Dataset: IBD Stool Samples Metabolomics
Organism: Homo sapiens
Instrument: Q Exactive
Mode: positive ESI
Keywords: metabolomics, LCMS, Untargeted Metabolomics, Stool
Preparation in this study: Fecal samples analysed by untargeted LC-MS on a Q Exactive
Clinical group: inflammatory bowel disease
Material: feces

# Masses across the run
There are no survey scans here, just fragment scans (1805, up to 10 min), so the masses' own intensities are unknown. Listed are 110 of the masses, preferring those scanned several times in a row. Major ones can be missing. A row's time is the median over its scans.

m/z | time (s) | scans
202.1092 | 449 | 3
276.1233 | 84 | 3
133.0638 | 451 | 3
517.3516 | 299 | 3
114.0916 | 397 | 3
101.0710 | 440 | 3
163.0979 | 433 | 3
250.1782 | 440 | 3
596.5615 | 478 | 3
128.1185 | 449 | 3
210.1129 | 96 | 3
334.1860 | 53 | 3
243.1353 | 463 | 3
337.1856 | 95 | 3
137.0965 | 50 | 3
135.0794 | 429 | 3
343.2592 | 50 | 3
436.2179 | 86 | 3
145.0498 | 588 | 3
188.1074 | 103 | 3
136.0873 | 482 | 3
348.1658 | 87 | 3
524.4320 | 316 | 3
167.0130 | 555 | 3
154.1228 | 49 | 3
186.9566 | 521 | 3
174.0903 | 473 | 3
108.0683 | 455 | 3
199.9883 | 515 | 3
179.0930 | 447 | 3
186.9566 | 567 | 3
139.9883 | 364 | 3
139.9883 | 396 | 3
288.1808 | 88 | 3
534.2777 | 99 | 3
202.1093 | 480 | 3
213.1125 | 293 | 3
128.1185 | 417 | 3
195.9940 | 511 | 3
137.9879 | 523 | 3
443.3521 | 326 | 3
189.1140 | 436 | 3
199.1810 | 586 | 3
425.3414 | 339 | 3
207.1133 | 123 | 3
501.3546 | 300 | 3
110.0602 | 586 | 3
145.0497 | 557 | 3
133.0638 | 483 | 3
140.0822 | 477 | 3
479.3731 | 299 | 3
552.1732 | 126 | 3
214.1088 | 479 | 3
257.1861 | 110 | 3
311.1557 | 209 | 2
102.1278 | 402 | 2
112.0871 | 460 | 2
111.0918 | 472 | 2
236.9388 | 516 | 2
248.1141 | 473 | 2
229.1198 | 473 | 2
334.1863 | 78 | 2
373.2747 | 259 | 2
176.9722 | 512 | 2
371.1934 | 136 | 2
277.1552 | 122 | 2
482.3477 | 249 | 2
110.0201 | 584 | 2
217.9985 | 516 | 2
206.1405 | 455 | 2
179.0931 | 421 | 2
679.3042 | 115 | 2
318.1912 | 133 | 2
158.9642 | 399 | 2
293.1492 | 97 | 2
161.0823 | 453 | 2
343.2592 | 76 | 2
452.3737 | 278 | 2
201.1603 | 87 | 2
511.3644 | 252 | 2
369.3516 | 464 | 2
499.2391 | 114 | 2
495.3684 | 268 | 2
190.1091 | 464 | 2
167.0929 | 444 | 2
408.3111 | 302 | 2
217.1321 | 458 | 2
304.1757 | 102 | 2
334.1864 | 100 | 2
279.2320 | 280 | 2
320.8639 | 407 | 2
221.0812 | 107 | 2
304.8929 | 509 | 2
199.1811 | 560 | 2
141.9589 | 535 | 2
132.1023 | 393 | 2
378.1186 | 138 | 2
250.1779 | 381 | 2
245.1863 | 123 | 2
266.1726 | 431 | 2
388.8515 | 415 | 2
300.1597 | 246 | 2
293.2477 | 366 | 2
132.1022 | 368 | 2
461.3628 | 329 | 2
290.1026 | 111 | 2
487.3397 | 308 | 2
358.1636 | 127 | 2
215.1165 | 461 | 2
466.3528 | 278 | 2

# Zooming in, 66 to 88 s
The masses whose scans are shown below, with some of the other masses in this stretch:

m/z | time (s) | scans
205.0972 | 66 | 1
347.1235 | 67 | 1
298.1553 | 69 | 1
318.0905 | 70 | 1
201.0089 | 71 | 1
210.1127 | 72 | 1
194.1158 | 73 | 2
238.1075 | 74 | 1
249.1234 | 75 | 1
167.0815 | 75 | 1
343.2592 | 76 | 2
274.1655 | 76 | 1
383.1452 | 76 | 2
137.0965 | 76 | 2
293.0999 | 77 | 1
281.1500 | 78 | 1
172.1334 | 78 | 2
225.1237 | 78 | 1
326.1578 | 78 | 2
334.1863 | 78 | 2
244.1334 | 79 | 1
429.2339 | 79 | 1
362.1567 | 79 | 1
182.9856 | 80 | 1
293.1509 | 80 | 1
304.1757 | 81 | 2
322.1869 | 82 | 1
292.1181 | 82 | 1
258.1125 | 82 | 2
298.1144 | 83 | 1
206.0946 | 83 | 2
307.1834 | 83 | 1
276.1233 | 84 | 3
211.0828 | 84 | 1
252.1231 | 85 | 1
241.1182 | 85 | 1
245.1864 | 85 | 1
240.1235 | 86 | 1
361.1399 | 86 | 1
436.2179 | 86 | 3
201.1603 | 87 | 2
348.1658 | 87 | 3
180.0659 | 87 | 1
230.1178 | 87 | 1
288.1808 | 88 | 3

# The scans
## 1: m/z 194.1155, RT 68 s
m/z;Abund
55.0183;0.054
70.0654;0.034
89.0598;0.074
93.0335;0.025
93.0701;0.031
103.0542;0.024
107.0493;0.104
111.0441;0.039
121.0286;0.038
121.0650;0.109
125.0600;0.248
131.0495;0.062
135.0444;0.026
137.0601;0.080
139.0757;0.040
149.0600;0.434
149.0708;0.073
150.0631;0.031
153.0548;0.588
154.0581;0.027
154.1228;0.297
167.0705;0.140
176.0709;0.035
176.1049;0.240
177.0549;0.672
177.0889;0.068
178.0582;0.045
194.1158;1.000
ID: Ion formula C9H17NNaO2+; adduct and structure open. Another ion of the same compound would help confirm this.

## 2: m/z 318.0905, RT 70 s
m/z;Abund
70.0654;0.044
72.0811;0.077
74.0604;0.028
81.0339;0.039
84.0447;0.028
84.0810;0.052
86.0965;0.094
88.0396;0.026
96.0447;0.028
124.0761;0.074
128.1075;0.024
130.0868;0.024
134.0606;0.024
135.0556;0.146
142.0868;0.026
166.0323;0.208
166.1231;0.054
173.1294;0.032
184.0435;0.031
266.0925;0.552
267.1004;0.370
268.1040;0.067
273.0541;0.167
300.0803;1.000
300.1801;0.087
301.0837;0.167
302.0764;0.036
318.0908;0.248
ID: Losses from the precursor: H2O to 300.0803. Ranked ion formulas (unconfirmed): C15H16N3O3S+ 0.68. The first would be C15H15N3O3S as [M+H]+. If C15H16N3O3S+: fragments: 300.0803 C15H14N3O2S+, 266.0925 C15H12N3O2+, 166.0323 C8H8NOS+, 135.0556 C7H7N2O+, 124.0761 C7H10NO+, 84.0810 C5H10N+, 72.0811 C4H10N+, 70.0654 C4H8N+.

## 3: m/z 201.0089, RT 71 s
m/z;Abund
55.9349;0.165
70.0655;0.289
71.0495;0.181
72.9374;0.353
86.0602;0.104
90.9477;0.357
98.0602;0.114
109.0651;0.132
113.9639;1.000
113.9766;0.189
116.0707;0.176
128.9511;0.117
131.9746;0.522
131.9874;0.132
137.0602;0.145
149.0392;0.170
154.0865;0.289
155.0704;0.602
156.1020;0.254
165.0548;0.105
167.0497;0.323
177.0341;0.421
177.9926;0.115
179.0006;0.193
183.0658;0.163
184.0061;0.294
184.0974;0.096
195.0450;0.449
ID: Likely iron adduct ion: FeC7H10N2Na+. Estimated probability 0.96.

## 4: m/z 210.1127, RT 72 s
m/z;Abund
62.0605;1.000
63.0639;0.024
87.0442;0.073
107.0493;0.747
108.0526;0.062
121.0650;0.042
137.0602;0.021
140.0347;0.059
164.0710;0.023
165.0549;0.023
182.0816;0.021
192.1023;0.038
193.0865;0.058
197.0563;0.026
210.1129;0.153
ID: Ion C11H16NO3+, likely [M+H]+ of C11H15NO3; structure open. Estimated probability 0.98.
Structure candidates for C11H15NO3 [M+H]+, most likely first:
0.28 N-(2-hydroxyethyl)-3-(4-hydroxyphenyl)propanamide, O=C(CCc1ccc(O)cc1)NCCO
0.11 NCCOC(=O)CCc1ccc(O)cc1 (in silico)
0.61 other
Peak assignments:
m/z 210.1129 C11H16NO3+ (precursor)
m/z 193.0865 C11H13O3+ (loss of NH3)
m/z 140.0347 C6H6NO3+ (loss of C5H10)
m/z 121.0650 C8H9O+ (loss of C3H7NO2)
m/z 107.0493 C7H7O+ (loss of C4H9NO2)
m/z 87.0442 C4H7O2+ (loss of C7H9NO)
m/z 62.0605 C2H8NO+ (loss of C9H8O2)

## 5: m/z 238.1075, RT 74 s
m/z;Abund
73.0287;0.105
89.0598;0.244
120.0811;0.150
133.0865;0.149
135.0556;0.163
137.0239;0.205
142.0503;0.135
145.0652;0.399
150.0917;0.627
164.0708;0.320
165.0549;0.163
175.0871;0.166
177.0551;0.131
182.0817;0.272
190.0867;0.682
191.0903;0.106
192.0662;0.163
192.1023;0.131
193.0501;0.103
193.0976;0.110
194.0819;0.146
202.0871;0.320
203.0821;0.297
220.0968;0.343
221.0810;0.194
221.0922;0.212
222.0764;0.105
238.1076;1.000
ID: Ion C12H16NO4+, likely [M+H]+ of C12H15NO4; structure open. Estimated probability 0.82.
Structure candidates for C12H15NO4 [M+H]+, most likely first:
0.05 Funebradiol, CC1=C(n2c(CO)ccc2CO)C(=O)OC1C
0.05 3-hydroxypropionyl phenylalanine, O=C(CCO)NC(Cc1ccccc1)C(=O)O
0.90 other
Peak assignments:
m/z 238.1076 C12H16NO4+ (precursor)
m/z 222.0764 C11H12NO4+ (loss of CH4)
m/z 221.0810 C12H13O4+ (loss of NH3)
m/z 220.0968 C12H14NO3+ (loss of H2O)
m/z 202.0871 C12H12NO2+ (loss of 2 H2O)
m/z 194.0819 C10H12NO3+ (loss of C2H4O)
m/z 193.0501 C10H9O4+ (loss of C2H7N)
m/z 192.1023 C11H14NO2+ (loss of CH2O2)
m/z 192.0662 C10H10NO3+ (loss of C2H6O)
m/z 190.0867 C11H12NO2+ (loss of CH4O2)
m/z 182.0817 C9H12NO3+ (loss of C3H4O)
m/z 177.0551 C10H9O3+ (loss of C2H7NO)
m/z 165.0549 C9H9O3+ (loss of C3H7NO)
m/z 164.0708 C9H10NO2+ (loss of C3H6O2)
m/z 150.0917 C9H12NO+ (loss of C3H4O3)
m/z 145.0652 C10H9O+ (loss of C2H7NO3)
m/z 142.0503 C6H8NO3+ (loss of C6H8O)
m/z 137.0239 C7H5O3+ (loss of C5H11NO)
m/z 133.0865 C6H13O3+ (loss of C6H3NO)
m/z 120.0811 C8H10N+ (loss of C4H6O4)
m/z 89.0598 C4H9O2+ (loss of C8H7NO2)
m/z 73.0287 C3H5O2+ (loss of C9H11NO2)

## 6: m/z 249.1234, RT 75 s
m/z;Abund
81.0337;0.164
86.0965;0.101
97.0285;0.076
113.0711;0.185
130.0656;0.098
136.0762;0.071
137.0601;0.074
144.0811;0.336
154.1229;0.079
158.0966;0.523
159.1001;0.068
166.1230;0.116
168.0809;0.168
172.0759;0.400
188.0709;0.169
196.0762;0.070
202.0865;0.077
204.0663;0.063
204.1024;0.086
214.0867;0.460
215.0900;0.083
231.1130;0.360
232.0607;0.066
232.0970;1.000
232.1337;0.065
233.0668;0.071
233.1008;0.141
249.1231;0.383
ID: Ion formula C13H17N2O3+; adduct and structure open. Estimated probability 0.94.
Structure candidates for C13H16N2O3 [M+H]+, most likely first:
0.20 2-amino-3-[2-(2-hydroxyethyl)-1H-indol-3-yl]propanoic acid, NC(Cc1c(CCO)[nH]c2ccccc12)C(=O)O
0.80 other
Peak assignments:
m/z 249.1231 C13H17N2O3+ (precursor)
m/z 232.0970 C13H14NO3+ (loss of NH3)
m/z 231.1130 C13H15N2O2+ (loss of H2O)
m/z 214.0867 C13H12NO2+ (loss of H2O + NH3)
m/z 204.1024 C12H14NO2+ (loss of CH3NO)
m/z 204.0663 C11H10NO3+ (loss of C2H7N)
m/z 202.0865 C12H12NO2+ (loss of CH5NO)
m/z 196.0762 C13H10NO+ (loss of 2 H2O + NH3)
m/z 188.0709 C11H10NO2+ (loss of C2H7NO)
m/z 172.0759 C11H10NO+ (loss of C2H7NO2)
m/z 168.0809 C12H10N+
m/z 166.1230 C10H16NO+ (loss of C3HNO2)
m/z 158.0966 C11H12N+ (loss of C2H5NO3)
m/z 144.0811 C10H10N+ (loss of C3H7NO3)
m/z 137.0601 C8H9O2+ (loss of C5H8N2O)
m/z 136.0762 C8H10NO+ (loss of C5H7NO2)
m/z 130.0656 C9H8N+ (loss of C4H9NO3)
m/z 113.0711 C5H9N2O+ (loss of C8H8O2)
m/z 97.0285 C5H5O2+ (loss of C8H12N2O)
m/z 86.0965 C5H12N+ (loss of C8H5NO3)
m/z 81.0337 C5H5O+ (loss of C8H12N2O2)

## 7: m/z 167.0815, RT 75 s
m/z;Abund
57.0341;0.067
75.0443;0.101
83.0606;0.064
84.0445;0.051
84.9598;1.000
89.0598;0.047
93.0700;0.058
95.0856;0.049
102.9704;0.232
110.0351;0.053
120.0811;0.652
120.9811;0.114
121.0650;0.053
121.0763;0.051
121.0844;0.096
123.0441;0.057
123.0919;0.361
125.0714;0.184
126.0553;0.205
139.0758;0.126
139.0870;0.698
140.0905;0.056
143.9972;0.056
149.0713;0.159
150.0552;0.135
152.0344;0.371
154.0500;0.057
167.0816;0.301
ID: Ion C8H11N2O2+, likely [M+H]+ of C8H10N2O2; structure open.

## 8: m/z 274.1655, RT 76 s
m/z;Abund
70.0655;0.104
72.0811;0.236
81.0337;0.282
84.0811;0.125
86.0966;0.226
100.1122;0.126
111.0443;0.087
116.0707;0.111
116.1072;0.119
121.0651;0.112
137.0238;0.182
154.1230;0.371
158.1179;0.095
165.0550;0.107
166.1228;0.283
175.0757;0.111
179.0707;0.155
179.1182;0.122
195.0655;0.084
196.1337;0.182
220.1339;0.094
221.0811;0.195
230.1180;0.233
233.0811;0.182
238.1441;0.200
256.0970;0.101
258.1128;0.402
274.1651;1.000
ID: Losses from the precursor: 2 H2O to 238.1441, 3 H2O to 220.1339. By mass alone: 166.1228 C10H16NO+, 158.1179 C8H16NO2+, 154.1230 C9H16NO+, 116.1072 C6H14NO+, 116.0707 C5H10NO2+, 111.0443 C6H7O2+, 100.1122 C6H14N+, 86.0966 C5H12N+, 84.0811 C5H10N+, 81.0337 C5H5O+, 72.0811 C4H10N+, 70.0655 C4H8N+.

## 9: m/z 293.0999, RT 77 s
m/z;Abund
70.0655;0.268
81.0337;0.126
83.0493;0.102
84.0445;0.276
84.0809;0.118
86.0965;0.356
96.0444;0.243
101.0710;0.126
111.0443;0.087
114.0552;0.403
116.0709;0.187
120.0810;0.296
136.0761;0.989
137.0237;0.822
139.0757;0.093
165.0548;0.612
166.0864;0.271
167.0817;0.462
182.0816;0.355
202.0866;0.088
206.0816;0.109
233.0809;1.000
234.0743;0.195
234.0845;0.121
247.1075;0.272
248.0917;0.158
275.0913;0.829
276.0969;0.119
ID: By mass alone: 167.0817 C8H11N2O2+, 139.0757 C8H11O2+, 136.0761 C8H10NO+, 120.0810 C8H10N+, 116.0709 C5H10NO2+, 114.0552 C5H8NO2+, 111.0443 C6H7O2+, 101.0710 C4H9N2O+, 96.0444 C5H6NO+, 86.0965 C5H12N+, 84.0809 C5H10N+, 84.0445 C4H6NO+, 83.0493 C5H7O+, 81.0337 C5H5O+, 70.0655 C4H8N+.

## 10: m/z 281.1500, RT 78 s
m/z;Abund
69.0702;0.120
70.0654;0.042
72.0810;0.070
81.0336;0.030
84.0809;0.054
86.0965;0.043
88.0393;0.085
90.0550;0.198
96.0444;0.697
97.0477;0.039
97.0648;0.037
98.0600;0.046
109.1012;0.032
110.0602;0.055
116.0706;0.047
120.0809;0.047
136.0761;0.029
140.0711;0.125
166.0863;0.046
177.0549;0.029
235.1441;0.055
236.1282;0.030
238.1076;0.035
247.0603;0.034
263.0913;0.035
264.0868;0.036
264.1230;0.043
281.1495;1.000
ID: Ion C14H21N2O4+, likely [M+H]+ of C14H20N2O4; structure open. Estimated probability 0.83.
Peak assignments:
m/z 281.1495 C14H21N2O4+ (precursor)
m/z 264.1230 C14H18NO4+ (loss of NH3)
m/z 238.1076 C12H16NO4+ (loss of C2H5N)
m/z 236.1282 C13H18NO3+ (loss of CH3NO)
m/z 235.1441 C13H19N2O2+ (loss of CH2O2)
m/z 177.0549 C10H9O3+ (loss of C4H12N2O)
m/z 166.0863 C9H12NO2+ (loss of C5H9NO2)
m/z 140.0711 C7H10NO2+ (loss of C7H11NO2)
m/z 136.0761 C8H10NO+ (loss of C6H11NO3)
m/z 120.0809 C8H10N+ (loss of C6H11NO4)
m/z 116.0706 C5H10NO2+ (loss of C9H11NO2)
m/z 110.0602 C6H8NO+ (loss of C8H13NO3)
m/z 109.1012 C8H13+ (loss of C6H8N2O4)
m/z 98.0600 C5H8NO+ (loss of C9H13NO3)
m/z 97.0648 C6H9O+ (loss of C8H12N2O3)
m/z 96.0444 C5H6NO+ (loss of C9H15NO3)
m/z 90.0550 C3H8NO2+ (loss of C11H13NO2)
m/z 88.0393 C3H6NO2+ (loss of C11H15NO2)
m/z 86.0965 C5H12N+ (loss of C9H9NO4)
m/z 84.0809 C5H10N+ (loss of C9H11NO4)
m/z 81.0336 C5H5O+
m/z 72.0810 C4H10N+
m/z 70.0654 C4H8N+
m/z 69.0702 C5H9+

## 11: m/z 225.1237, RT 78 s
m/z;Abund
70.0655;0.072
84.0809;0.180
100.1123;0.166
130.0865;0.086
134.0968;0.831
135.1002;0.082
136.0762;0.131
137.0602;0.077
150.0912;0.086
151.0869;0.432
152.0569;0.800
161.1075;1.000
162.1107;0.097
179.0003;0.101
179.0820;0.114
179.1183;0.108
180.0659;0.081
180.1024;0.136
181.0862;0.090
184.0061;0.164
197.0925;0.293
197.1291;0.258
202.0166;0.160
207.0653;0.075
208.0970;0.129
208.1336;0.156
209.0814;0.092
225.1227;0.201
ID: Ion formula C11H17N2O3+; adduct and structure open. Estimated probability 0.97.
Peak assignments:
m/z 225.1227 C11H17N2O3+ (precursor)
m/z 208.0970 C11H14NO3+ (loss of NH3)
m/z 197.1291 C10H17N2O2+ (loss of CO)
m/z 197.0925 C9H13N2O3+ (loss of C2H4)
m/z 181.0862 C10H13O3+ (loss of CH4N2)
m/z 180.1024 C10H14NO2+ (loss of CH3NO)
m/z 180.0659 C9H10NO3+ (loss of C2H7N)
m/z 179.1183 C10H15N2O+ (loss of CH2O2)
m/z 179.0820 C9H11N2O2+ (loss of C2H6O)
m/z 161.1075 C10H13N2+ (loss of CH2O2 + H2O)
m/z 151.0869 C8H11N2O+ (loss of C3H6O2)
m/z 150.0912 C9H12NO+ (loss of C2H5NO2)
m/z 137.0602 C8H9O2+ (loss of C3H8N2O)
m/z 136.0762 C8H10NO+ (loss of C3H7NO2)
m/z 134.0968 C9H12N+ (loss of C2H5NO3)
m/z 130.0865 C6H12NO2+ (loss of C5H5NO)
m/z 100.1123 C6H14N+ (loss of C5H3NO3)
m/z 84.0809 C5H10N+ (loss of C6H7NO3)
m/z 70.0655 C4H8N+ (loss of C7H9NO3)

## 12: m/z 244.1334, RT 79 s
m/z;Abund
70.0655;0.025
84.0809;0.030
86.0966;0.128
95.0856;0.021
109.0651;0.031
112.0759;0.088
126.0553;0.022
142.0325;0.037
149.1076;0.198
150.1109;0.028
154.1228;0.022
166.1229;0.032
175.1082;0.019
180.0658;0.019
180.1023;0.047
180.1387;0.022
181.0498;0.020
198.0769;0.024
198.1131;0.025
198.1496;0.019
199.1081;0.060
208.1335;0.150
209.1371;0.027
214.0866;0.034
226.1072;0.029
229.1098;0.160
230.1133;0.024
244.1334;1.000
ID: Best ion formula, uncertain: C15H18NO2+.

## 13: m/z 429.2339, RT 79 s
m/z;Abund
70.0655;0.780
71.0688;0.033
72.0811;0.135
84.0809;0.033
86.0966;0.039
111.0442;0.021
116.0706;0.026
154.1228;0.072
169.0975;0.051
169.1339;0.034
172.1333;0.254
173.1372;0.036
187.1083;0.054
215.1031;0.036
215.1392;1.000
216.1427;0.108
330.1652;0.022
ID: Ion C19H33N4O7+, likely [M+H]+ of C19H32N4O7; structure open. Estimated probability 0.97. Class: Polypeptides.
Structure candidates for C19H32N4O7 [M+H]+, most likely first:
0.22 CC(C)C(N)C(=O)NC(CC(=O)O)C(=O)N1CCCC1C(=O)NC(C(=O)O)C(C)C (in silico)
0.78 other
Peak assignments:
m/z 215.1392 C10H19N2O3+
m/z 187.1083 C8H15N2O3+
m/z 172.1333 C9H18NO2+
m/z 169.0975 C8H13N2O2+
m/z 154.1228 C9H16NO+
m/z 72.0811 C4H10N+
m/z 70.0655 C4H8N+

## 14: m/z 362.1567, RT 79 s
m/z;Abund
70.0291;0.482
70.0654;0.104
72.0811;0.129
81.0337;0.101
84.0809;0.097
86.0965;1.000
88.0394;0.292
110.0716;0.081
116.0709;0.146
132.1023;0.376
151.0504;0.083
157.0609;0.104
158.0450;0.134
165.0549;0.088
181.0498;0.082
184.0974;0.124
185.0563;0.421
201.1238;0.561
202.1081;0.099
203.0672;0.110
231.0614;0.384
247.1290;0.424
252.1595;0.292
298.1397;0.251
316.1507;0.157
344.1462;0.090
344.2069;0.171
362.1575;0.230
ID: Ion C14H24N3O8+, likely [M+H]+ of C14H23N3O8; structure open. Estimated probability 0.96.
Structure candidates for C14H23N3O8 [M+H]+, most likely first:
0.12 Asp-Asp-Ile, CCC(C)C(NC(=O)C(CC(=O)O)NC(=O)C(N)CC(=O)O)C(=O)O
0.11 Asp-Asp-Leu, CC(C)CC(NC(=O)C(CC(=O)O)NC(=O)C(N)CC(=O)O)C(=O)O
0.77 other
Peak assignments:
m/z 362.1575 C14H24N3O8+ (precursor)
m/z 344.1462 C14H22N3O7+ (loss of H2O)
m/z 316.1507 C13H22N3O6+ (loss of CH2O2)
m/z 298.1397 C13H20N3O5+ (loss of CH2O2 + H2O)
m/z 247.1290 C10H19N2O5+ (loss of C4H5NO3)
m/z 231.0614 C8H11N2O6+ (loss of C6H13NO2)
m/z 203.0672 C7H11N2O5+ (loss of C7H13NO3)
m/z 202.1081 C9H16NO4+ (loss of C5H8N2O4)
m/z 201.1238 C9H17N2O3+ (loss of C5H7NO5)
m/z 185.0563 C7H9N2O4+ (loss of C7H15NO4)
m/z 184.0974 C9H14NO3+ (loss of C5H10N2O5)
m/z 181.0498 C9H9O4+ (loss of C5H15N3O4)
m/z 165.0549 C9H9O3+ (loss of C5H15N3O5)
m/z 158.0450 C6H8NO4+
m/z 157.0609 C6H9N2O3+
m/z 151.0504 C7H7N2O2+
m/z 132.1023 C6H14NO2+
m/z 116.0709 C5H10NO2+
m/z 110.0716 C5H8N3+
m/z 88.0394 C3H6NO2+
m/z 86.0965 C5H12N+
m/z 84.0809 C5H10N+
m/z 81.0337 C5H5O+
m/z 72.0811 C4H10N+
m/z 70.0654 C4H8N+
m/z 70.0291 C3H4NO+

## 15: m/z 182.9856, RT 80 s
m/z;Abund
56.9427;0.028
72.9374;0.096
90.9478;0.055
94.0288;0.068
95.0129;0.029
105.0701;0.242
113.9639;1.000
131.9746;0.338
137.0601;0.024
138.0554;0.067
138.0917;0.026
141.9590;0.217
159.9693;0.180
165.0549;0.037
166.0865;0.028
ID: Likely inorganic or metal-containing ion. Estimated probability 0.80.

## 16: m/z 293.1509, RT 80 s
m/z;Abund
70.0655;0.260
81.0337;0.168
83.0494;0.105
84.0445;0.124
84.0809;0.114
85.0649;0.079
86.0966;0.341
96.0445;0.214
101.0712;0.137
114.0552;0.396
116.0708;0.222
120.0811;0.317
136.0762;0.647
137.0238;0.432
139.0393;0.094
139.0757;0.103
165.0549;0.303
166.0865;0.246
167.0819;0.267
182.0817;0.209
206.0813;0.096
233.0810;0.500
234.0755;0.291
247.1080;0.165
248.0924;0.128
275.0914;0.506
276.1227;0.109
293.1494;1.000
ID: Best ion formula, uncertain: C15H21N2O4+. A better scan would help confirm this. Estimated probability 0.81.
Peak assignments:
m/z 293.1494 C15H21N2O4+ (precursor)
m/z 276.1227 C15H18NO4+ (loss of NH3)
m/z 248.0924 C13H14NO4+ (loss of C2H7N)
m/z 247.1080 C13H15N2O3+ (loss of C2H6O)
m/z 233.0810 C13H13O4+ (loss of C2H8N2)
m/z 206.0813 C11H12NO3+ (loss of C4H9NO)
m/z 182.0817 C9H12NO3+ (loss of C6H9NO)
m/z 167.0819 C8H11N2O2+ (loss of C7H10O2)
m/z 166.0865 C9H12NO2+ (loss of C6H9NO2)
m/z 165.0549 C9H9O3+ (loss of C6H12N2O)
m/z 139.0757 C8H11O2+ (loss of C7H10N2O2)
m/z 139.0393 C7H7O3+ (loss of C8H14N2O)
m/z 137.0238 C7H5O3+ (loss of C8H16N2O)
m/z 136.0762 C8H10NO+ (loss of C7H11NO3)
m/z 120.0811 C8H10N+ (loss of C7H11NO4)
m/z 116.0708 C5H10NO2+ (loss of C10H11NO2)
m/z 114.0552 C5H8NO2+ (loss of C10H13NO2)
m/z 101.0712 C4H9N2O+ (loss of C11H12O3)
m/z 96.0445 C5H6NO+ (loss of C10H15NO3)
m/z 86.0966 C5H12N+
m/z 85.0649 C5H9O+
m/z 84.0809 C5H10N+
m/z 84.0445 C4H6NO+
m/z 83.0494 C5H7O+
m/z 81.0337 C5H5O+
m/z 70.0655 C4H8N+

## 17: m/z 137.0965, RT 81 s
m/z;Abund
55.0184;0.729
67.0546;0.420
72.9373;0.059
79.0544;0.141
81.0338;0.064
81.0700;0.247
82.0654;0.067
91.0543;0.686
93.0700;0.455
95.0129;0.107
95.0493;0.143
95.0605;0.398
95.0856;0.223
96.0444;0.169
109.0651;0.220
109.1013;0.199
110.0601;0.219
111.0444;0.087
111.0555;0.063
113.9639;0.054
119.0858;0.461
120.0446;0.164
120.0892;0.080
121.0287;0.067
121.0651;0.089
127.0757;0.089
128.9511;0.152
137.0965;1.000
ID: Ion formula C9H13O+; adduct and structure open. May be an in-source fragment. Estimated probability 0.99.
Peak assignments:
m/z 137.0965 C9H13O+ (precursor)
m/z 121.0651 C8H9O+ (loss of CH4)
m/z 119.0858 C9H11+ (loss of H2O)
m/z 109.1013 C8H13+ (loss of CO)
m/z 109.0651 C7H9O+ (loss of C2H4)
m/z 95.0856 C7H11+ (loss of C2H2O)
m/z 95.0493 C6H7O+ (loss of C3H6)
m/z 93.0700 C7H9+ (loss of C2H4O)
m/z 91.0543 C7H7+ (loss of C2H6O)
m/z 81.0700 C6H9+ (loss of C3H4O)
m/z 81.0338 C5H5O+ (loss of C4H8)
m/z 79.0544 C6H7+ (loss of C3H6O)
m/z 67.0546 C5H7+ (loss of C4H6O)
m/z 55.0184 C3H3O+ (loss of C6H10)

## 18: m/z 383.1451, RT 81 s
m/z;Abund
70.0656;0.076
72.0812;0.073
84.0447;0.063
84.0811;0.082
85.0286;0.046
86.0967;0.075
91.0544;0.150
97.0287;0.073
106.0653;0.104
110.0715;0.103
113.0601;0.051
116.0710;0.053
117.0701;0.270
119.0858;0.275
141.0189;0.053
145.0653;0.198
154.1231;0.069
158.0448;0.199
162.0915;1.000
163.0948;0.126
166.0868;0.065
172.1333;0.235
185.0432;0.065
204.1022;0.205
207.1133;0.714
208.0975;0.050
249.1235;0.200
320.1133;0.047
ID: Ion C17H23N2O8+, likely [M+H]+ of C17H22N2O8; structure open. Estimated probability 0.96.
Structure candidates for C17H22N2O8 [M+H]+, most likely first:
0.18 CCC(C(N)=O)(C(=O)NC1OC(C(=O)O)C(O)C(O)C1O)c1ccccc1 (in silico)
0.82 other
Peak assignments:
m/z 320.1133 C16H18NO6+ (loss of CH5NO2)
m/z 249.1235 C13H17N2O3+ (loss of C4H6O5)
m/z 208.0975 C11H14NO3+ (loss of C6H9NO5)
m/z 207.1133 C11H15N2O2+ (loss of C6H8O6)
m/z 204.1022 C12H14NO2+ (loss of C5H9NO6)
m/z 172.1333 C9H18NO2+
m/z 166.0868 C9H12NO2+
m/z 162.0915 C10H12NO+
m/z 158.0448 C6H8NO4+
m/z 154.1231 C9H16NO+
m/z 145.0653 C10H9O+
m/z 141.0189 C6H5O4+
m/z 119.0858 C9H11+
m/z 117.0701 C9H9+
m/z 116.0710 C5H10NO2+
m/z 113.0601 C6H9O2+
m/z 106.0653 C7H8N+
m/z 97.0287 C5H5O2+
m/z 91.0544 C7H7+
m/z 86.0967 C5H12N+
m/z 85.0286 C4H5O2+
m/z 84.0811 C5H10N+
m/z 84.0447 C4H6NO+
m/z 72.0812 C4H10N+
m/z 70.0656 C4H8N+

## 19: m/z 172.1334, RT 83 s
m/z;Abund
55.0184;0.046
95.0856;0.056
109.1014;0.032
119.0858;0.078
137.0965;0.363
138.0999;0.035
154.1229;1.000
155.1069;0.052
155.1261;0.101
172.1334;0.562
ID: [M+H]+, C9H17NO2, NCC1(CC(=O)O)CCCCC1, gabapentin [level 2].
Peak assignments:
m/z 172.1334 C9H18NO2+ (precursor)
m/z 155.1069 C9H15O2+ (loss of NH3)
m/z 154.1229 C9H16NO+ (loss of H2O)
m/z 137.0965 C9H13O+ (loss of H2O + NH3)
m/z 119.0858 C9H11+ (loss of 2 H2O + NH3)
m/z 109.1014 C8H13+ (loss of CH5NO2)
m/z 95.0856 C7H11+ (loss of C2H7NO2)
m/z 55.0184 C3H3O+ (loss of C6H15NO)

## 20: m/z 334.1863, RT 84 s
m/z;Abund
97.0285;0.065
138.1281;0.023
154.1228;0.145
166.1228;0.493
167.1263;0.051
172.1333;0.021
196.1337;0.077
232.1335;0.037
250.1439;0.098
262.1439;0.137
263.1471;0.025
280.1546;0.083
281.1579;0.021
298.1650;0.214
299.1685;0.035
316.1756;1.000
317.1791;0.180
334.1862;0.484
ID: Ion C15H28NO7+, likely [M+H]+ of C15H27NO7; structure open. Estimated probability 0.92.
Peak assignments:
m/z 334.1862 C15H28NO7+ (precursor)
m/z 316.1756 C15H26NO6+ (loss of H2O)
m/z 298.1650 C15H24NO5+ (loss of 2 H2O)
m/z 280.1546 C15H22NO4+ (loss of 3 H2O)
m/z 262.1439 C15H20NO3+
m/z 250.1439 C14H20NO3+
m/z 196.1337 C11H18NO2+ (loss of C4H10O5)
m/z 166.1228 C10H16NO+ (loss of C5H12O6)
m/z 154.1228 C9H16NO+ (loss of C6H12O6)
m/z 97.0285 C5H5O2+

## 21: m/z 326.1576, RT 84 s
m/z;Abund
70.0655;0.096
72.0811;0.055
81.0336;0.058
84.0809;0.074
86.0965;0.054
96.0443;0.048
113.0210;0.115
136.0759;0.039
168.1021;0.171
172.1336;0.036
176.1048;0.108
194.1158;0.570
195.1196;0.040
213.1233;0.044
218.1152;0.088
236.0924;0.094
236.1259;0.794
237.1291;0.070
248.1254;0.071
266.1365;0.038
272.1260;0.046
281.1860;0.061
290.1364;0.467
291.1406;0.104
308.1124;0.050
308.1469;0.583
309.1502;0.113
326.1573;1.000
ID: Ion C14H25NNaO6+, likely [M+Na]+ of C14H25NO6; structure open. Estimated probability 0.94.
Structure candidates for C14H25NO6 [M+Na]+, most likely first:
0.29 CC(C)CC1CC(=O)N(CC2(O)OCC(O)C(O)C2O)C1
0.71 other
Peak assignments:
m/z 326.1573 C14H25NNaO6+ (precursor)
m/z 308.1469 C14H23NNaO5+ (loss of H2O)
m/z 266.1365 C12H21NNaO4+ (loss of C2H4O2)
m/z 248.1254 C12H19NNaO3+ (loss of C2H6O3)
m/z 236.1259 C11H19NNaO3+ (loss of C3H6O3)
m/z 218.1152 C11H17NNaO2+ (loss of C3H8O4)
m/z 194.1158 C9H17NNaO2+ (loss of C5H8O4)
m/z 176.1048 C9H15NNaO+ (loss of C5H10O5)
m/z 172.1336 C9H18NO2+ (loss of C5H7NaO4)
m/z 168.1021 C9H14NO2+ (loss of C5H11NaO4)
m/z 136.0759 C8H10NO+
m/z 113.0210 C3H6NaO3+
m/z 96.0443 C5H6NO+
m/z 86.0965 C5H12N+
m/z 84.0809 C5H10N+
m/z 81.0336 C5H5O+
m/z 72.0811 C4H10N+
m/z 70.0655 C4H8N+

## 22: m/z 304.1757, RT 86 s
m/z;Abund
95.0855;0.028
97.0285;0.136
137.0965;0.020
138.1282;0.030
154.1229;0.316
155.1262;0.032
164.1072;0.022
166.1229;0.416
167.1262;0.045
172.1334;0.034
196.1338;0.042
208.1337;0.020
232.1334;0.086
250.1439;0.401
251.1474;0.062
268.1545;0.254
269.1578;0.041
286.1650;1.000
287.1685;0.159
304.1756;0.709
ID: Comes out with scan 21, and together they fit one molecule, C14H25NO6, as [M+Na]+ there and [M+H]+ here. So this ion is probably C14H26NO6+.
Peak assignments:
m/z 304.1756 C14H26NO6+ (precursor)
m/z 286.1650 C14H24NO5+ (loss of H2O)
m/z 268.1545 C14H22NO4+ (loss of 2 H2O)
m/z 250.1439 C14H20NO3+ (loss of 3 H2O)
m/z 232.1334 C14H18NO2+
m/z 196.1338 C11H18NO2+ (loss of C3H8O4)
m/z 166.1229 C10H16NO+ (loss of C4H10O5)
m/z 154.1229 C9H16NO+ (loss of C5H10O5)
m/z 97.0285 C5H5O2+

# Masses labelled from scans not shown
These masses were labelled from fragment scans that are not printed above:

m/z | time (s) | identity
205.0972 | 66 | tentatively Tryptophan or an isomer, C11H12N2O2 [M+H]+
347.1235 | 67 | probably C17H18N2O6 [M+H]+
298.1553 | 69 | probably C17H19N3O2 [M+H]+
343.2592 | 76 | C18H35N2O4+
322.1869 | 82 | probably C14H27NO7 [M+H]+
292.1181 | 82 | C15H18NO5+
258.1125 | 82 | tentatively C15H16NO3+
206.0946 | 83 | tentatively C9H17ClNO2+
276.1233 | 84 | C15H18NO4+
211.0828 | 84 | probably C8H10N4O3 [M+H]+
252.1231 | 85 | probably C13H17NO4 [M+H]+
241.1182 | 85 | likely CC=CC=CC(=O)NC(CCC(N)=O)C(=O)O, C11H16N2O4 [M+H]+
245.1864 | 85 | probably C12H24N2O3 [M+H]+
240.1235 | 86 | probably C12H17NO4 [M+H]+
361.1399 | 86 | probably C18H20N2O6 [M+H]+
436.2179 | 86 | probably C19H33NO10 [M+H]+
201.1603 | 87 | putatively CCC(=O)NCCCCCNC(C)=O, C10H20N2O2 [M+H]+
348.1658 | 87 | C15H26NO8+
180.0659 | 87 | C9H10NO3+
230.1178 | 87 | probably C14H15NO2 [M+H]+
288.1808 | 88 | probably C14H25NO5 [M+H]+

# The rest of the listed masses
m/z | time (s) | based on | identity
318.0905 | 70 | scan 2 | unassigned
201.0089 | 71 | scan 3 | probably an iron adduct ion
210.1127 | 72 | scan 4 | probably C11H15NO3 [M+H]+
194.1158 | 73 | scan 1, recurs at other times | probably C9H17NNaO2+ (perhaps background, or a peak's tail)
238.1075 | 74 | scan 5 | probably C12H15NO4 [M+H]+
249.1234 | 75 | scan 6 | C13H17N2O3+
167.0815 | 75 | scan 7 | probably C8H10N2O2 [M+H]+
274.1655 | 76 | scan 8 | unassigned
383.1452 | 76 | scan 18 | probably C17H22N2O8 [M+H]+
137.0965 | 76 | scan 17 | C9H13O+
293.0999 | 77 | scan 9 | unassigned
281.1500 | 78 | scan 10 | probably C14H20N2O4 [M+H]+
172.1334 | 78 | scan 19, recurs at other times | putatively gabapentin, C9H17NO2 [M+H]+ (perhaps background, or a peak's tail)
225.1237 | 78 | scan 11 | C11H17N2O3+
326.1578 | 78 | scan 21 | probably C14H25NO6 [M+Na]+
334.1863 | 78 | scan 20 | probably C15H27NO7 [M+H]+
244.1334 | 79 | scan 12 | tentatively C15H18NO2+
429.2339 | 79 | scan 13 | probably C19H32N4O7 [M+H]+
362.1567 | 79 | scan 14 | probably C14H23N3O8 [M+H]+
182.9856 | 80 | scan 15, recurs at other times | probably an inorganic or metal-containing ion (perhaps background, or a peak's tail)
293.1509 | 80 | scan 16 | tentatively C15H21N2O4+
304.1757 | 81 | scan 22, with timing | probably [M+H]+ of the molecule that gives 326.1578 (C14H25NO6)
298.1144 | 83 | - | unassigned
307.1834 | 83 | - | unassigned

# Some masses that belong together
- At 78 s, 2 masses probably come from one molecule, C14H25NO6: 326.1578 [M+Na]+ and 304.1757 [M+H]+.